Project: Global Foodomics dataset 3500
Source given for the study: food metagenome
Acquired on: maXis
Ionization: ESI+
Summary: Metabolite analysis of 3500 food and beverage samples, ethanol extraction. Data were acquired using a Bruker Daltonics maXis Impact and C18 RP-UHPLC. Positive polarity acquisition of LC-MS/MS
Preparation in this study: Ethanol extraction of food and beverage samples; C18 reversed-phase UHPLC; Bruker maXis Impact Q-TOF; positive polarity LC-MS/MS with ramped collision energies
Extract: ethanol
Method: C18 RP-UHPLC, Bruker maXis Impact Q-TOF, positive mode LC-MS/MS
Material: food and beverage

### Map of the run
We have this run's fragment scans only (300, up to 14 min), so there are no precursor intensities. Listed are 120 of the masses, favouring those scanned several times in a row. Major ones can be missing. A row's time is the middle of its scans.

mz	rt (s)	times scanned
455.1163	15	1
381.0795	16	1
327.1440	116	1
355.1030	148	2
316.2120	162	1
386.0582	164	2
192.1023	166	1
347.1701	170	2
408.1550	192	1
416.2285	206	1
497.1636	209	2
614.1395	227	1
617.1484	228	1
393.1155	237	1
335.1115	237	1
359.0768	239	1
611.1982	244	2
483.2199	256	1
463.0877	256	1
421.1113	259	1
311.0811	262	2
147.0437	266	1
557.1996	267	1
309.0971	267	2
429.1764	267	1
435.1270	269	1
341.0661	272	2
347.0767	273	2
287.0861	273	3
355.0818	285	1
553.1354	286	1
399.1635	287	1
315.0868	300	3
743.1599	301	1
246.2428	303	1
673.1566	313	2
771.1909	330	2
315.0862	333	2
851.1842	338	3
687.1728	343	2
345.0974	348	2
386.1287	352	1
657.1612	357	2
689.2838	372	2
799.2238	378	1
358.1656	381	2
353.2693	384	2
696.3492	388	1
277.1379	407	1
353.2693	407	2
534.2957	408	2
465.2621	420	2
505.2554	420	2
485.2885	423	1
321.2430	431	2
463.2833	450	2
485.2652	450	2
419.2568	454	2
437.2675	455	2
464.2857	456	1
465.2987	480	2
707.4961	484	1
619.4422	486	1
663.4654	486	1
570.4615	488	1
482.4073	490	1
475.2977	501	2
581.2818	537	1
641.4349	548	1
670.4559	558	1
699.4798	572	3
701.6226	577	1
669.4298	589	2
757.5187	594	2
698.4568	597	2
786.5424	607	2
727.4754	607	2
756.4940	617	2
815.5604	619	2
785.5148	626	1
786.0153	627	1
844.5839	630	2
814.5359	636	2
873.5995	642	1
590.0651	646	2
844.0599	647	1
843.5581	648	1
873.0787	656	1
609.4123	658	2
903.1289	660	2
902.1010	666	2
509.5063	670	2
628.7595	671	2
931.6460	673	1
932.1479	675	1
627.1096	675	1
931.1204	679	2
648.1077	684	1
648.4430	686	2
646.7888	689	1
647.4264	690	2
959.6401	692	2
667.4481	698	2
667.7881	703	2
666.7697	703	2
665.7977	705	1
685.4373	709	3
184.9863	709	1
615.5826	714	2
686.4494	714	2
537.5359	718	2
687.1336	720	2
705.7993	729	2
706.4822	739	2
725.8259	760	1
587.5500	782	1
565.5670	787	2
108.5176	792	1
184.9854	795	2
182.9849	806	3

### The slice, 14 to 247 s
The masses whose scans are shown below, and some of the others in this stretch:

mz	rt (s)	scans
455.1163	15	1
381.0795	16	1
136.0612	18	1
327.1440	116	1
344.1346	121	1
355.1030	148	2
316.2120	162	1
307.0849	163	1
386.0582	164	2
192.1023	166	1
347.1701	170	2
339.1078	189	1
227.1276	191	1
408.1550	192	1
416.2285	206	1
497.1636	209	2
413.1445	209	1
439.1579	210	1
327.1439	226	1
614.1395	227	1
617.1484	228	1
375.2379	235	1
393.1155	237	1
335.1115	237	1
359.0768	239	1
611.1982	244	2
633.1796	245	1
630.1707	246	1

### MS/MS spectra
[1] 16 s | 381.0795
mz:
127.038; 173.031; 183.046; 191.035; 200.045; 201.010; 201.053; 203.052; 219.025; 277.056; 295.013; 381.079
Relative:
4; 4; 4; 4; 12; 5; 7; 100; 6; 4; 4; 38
Ion C15H18NaO10+, likely [M+Na]+ of C15H18O10; structure open. This scan alone may not settle the call. Confidence 0.72.
Fragment ions:
- m/z 127.038 C6H7O3+
- m/z 191.035 C10H7O4+
- m/z 203.052 C6H12NaO6+
- m/z 381.079 C15H18NaO10+ (precursor)

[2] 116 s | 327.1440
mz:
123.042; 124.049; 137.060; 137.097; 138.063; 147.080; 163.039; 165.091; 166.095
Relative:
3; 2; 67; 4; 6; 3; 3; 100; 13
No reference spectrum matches. Ranked ion formulas (unconfirmed): C16H23O7+ 0.67. If right, neutral C16H22O7, [M+H]+. If C16H23O7+: assigned ions: 165.091 C10H13O2+, 137.060 C8H9O2+. Mass differences fit C6H10O5 to 165.091.

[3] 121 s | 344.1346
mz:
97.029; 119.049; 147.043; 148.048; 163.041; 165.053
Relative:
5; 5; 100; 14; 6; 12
Best ion formula, uncertain: C15H22NO8+. This ion alone may not settle the call.

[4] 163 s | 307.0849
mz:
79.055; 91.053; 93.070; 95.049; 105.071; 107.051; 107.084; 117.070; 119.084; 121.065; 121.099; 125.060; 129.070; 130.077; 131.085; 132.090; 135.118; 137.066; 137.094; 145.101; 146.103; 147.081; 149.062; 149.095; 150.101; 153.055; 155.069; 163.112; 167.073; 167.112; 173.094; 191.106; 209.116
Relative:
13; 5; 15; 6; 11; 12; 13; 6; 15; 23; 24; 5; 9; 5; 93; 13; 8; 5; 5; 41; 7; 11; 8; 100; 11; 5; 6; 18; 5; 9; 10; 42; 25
Best ion formula, uncertain: C12H19O7S+. This spectrum alone may not be enough to confirm it.

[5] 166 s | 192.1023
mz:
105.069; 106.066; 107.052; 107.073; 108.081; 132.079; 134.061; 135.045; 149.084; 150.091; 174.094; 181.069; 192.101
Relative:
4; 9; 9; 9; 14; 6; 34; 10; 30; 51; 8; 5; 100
Ion formula C11H14NO2+; adduct and structure open. This scan alone may not settle the call.

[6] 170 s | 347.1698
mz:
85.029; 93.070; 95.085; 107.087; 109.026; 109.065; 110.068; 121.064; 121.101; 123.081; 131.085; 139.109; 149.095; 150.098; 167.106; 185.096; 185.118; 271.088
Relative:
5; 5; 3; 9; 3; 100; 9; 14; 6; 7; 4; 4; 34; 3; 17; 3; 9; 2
Ion C16H27O8+, likely [M+H]+ of C16H26O8; structure open. Confidence 0.88.
Fragment ions:
- m/z 85.029 C4H5O2+
- m/z 93.070 C7H9+
- m/z 109.065 C7H9O+
- m/z 121.101 C9H13+
- m/z 123.081 C8H11O+
- m/z 131.085 C10H11+
- m/z 149.095 C10H13O+
- m/z 167.106 C10H15O2+

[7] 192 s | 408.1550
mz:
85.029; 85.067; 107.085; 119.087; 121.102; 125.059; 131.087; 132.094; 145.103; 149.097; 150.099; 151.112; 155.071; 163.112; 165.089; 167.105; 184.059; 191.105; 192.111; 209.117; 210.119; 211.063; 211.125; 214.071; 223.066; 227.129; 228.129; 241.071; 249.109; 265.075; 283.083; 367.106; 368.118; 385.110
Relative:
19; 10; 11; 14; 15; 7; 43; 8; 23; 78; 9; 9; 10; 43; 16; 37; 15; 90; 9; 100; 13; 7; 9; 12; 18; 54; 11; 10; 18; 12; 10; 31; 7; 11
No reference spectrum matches. No formula scored well. Low-mass fragments fit 163.112 C11H15O+, 151.112 C10H15O+.

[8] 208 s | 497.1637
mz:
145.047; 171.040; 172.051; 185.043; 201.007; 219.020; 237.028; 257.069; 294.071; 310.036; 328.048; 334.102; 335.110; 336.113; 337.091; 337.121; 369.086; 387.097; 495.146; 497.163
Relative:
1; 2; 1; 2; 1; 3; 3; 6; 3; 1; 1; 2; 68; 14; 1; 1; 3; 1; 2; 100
Ion C21H30NaO12+, likely [M+Na]+ of C21H30O12; structure open. This scan alone may not settle the call. Confidence 0.77.
Fragment ions:
- m/z 335.110 C15H20NaO7+
- m/z 497.163 C21H30NaO12+ (precursor)

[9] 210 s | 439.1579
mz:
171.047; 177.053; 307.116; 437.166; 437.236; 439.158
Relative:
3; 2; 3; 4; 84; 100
Best ion formula, uncertain: C19H28NaO10+. This ion alone may not settle the call.

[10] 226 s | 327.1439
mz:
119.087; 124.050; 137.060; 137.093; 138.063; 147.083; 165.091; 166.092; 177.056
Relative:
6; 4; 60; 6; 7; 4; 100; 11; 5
Best ion formula, uncertain: C16H23O7+. This ion alone may not settle the call. Confidence 0.65.
Fragment ions:
- m/z 137.060 C8H9O2+
- m/z 165.091 C10H13O2+

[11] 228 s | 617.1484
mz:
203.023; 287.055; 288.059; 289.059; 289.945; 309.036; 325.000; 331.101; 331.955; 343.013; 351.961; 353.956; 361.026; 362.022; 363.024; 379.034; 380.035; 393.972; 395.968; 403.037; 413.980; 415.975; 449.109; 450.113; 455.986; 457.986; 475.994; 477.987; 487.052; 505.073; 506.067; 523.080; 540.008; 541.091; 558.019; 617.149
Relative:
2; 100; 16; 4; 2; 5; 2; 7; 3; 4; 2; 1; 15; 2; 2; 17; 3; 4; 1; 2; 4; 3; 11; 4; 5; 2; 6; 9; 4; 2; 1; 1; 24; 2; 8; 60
Ion C27H30NaO15+, likely [M+Na]+ of C27H30O15; structure open. Confidence 0.88.
Fragment ions:
- m/z 287.055 C15H11O6+
- m/z 309.036 C15H10NaO6+
- m/z 331.101 C14H19O9+
- m/z 343.013 C9H11O14+
- m/z 361.026 C9H13O15+
- m/z 449.109 C21H21O11+
- m/z 617.149 C27H30NaO15+ (precursor)

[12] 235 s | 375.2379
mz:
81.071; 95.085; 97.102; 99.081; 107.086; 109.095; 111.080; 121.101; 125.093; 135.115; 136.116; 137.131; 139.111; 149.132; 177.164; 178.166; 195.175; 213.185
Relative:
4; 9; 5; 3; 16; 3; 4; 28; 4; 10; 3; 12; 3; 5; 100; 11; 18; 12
Tentatively Tsangane L 3-glucoside, CC1=C(CCC(C)O)C(C)(C)CC(OC2OC(CO)C(O)C(O)C2O)C1 or a related isomer (C19H34O7, [M+H]+). Confidence 0.65. Likely class: Prenol lipids.
Fragment ions:
- m/z 95.085 C7H11+
- m/z 97.102 C7H13+
- m/z 107.086 C8H11+
- m/z 121.101 C9H13+
- m/z 149.132 C11H17+
- m/z 177.164 C13H21+
- m/z 195.175 C13H23O+
- m/z 213.185 C13H25O2+
Ranked candidates for C19H34O7 [M+H]+:
- Tsangane L 3-glucoside, CC1=C(CCC(C)O)C(C)(C)CC(OC2OC(CO)C(O)C(O)C2O)C1 0.34
- CC1=C(CCC(C)OC2OC(CO)C(O)C(O)C2O)C(C)(C)CC(O)C1 0.12
- something else 0.54

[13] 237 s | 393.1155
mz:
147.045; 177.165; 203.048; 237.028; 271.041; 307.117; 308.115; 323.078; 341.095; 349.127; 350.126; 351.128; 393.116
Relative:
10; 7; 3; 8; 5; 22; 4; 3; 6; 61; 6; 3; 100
Best ion formula, uncertain: C17H22NaO9+. This scan alone may not settle the call.

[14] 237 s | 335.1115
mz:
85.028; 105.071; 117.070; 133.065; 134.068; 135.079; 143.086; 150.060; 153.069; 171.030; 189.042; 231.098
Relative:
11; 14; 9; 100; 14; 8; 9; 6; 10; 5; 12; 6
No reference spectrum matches. No formula scored well. Low-mass fragments fit 143.086 C11H11+, 117.070 C9H9+, 85.028 C4H5O2+.

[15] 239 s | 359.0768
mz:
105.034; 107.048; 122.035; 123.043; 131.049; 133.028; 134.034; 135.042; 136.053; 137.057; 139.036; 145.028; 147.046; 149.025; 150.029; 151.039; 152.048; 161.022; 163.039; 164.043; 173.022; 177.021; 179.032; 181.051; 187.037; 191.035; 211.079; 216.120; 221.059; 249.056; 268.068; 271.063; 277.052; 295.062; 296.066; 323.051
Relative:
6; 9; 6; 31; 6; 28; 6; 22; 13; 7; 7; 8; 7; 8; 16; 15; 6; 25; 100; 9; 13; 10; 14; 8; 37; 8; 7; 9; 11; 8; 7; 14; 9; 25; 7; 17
Ion C18H15O8+, likely [M+H]+ of C18H14O8; structure open.

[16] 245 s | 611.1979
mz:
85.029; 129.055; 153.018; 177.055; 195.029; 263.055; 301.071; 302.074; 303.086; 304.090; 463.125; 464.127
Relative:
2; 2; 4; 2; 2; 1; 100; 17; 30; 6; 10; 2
Likely Hesperidin, COc1ccc(C2CC(=O)c3c(O)cc(OC4OC(COC5OC(C)C(O)C(O)C5O)C(O)C(O)C4O)cc3O2)cc1O or a close isomer (C28H34O15, [M+H]+). Confidence 0.79. Likely class: Flavonoids.
Fragment ions:
- m/z 301.071 C16H13O6+
- m/z 303.086 C16H15O6+
- m/z 463.125 C22H23O11+
Ranked candidates for C28H34O15 [M+H]+:
- Hesperidin, COc1ccc(C2CC(=O)c3c(O)cc(OC4OC(COC5OC(C)C(O)C(O)C5O)C(O)C(O)C4O)cc3O2)cc1O 0.33
- Neohesperidin, COc1ccc(C2CC(=O)c3c(O)cc(OC4OC(CO)C(O)C(O)C4OC4OC(C)C(O)C(O)C4O)cc3O2)cc1O 0.04
- Clematin, COc1cc(C2CC(=O)c3c(O)cc(OC4OC(COC5OC(C)C(O)C(O)C5O)C(O)C(O)C4O)cc3O2)ccc1O 0.04
- COc1ccc(C=CC(=O)c2c(O)cc(OC3OC(CO)C(O)C(O)C3OC3OC(C)C(O)C(O)C3O)cc2O)cc1O 0.04
- something else 0.55

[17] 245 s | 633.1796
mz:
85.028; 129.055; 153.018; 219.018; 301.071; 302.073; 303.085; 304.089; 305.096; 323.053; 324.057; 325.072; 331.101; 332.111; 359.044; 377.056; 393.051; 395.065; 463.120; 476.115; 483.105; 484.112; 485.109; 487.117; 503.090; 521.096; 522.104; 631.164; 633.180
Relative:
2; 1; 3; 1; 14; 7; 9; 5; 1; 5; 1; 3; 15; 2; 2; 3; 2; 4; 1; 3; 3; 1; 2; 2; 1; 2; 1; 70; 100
Comes out with scan 16, and the two masses fit one molecule, C28H34O15, as [M+H]+ there and [M+Na]+ here. So this ion is probably C28H34NaO15+.

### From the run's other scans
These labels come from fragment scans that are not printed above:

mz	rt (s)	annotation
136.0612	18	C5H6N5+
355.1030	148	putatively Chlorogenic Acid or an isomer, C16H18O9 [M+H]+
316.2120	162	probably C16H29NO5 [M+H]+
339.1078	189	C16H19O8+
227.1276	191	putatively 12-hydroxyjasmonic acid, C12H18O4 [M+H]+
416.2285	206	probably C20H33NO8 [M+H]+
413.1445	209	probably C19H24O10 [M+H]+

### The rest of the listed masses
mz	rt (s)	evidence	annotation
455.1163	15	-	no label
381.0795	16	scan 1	probably C15H18O10 [M+Na]+
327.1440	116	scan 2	no label
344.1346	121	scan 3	tentatively C15H22NO8+
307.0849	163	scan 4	tentatively C12H19O7S+
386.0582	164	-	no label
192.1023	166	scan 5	probably C11H14NO2+
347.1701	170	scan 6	probably C16H26O8 [M+H]+
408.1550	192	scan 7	no label
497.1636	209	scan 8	probably C21H30O12 [M+Na]+
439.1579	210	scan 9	tentatively C19H28NaO10+
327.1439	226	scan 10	tentatively C16H23O7+
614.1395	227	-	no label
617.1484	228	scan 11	probably C27H30O15 [M+Na]+
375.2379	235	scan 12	tentatively Tsangane L 3-glucoside or an isomer, C19H34O7 [M+H]+
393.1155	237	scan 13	tentatively C17H22NaO9+
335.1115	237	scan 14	no label
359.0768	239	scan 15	probably C18H14O8 [M+H]+
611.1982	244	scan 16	likely Hesperidin or an isomer, C28H34O15 [M+H]+
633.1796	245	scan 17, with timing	probably [M+Na]+ of the molecule that gives 611.1982 (likely Hesperidin or an isomer)
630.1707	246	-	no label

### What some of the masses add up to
- At 244 s, 2 masses probably come from one molecule, likely Hesperidin or an isomer (C28H34O15): 611.1982 [M+H]+ and 633.1796 [M+Na]+.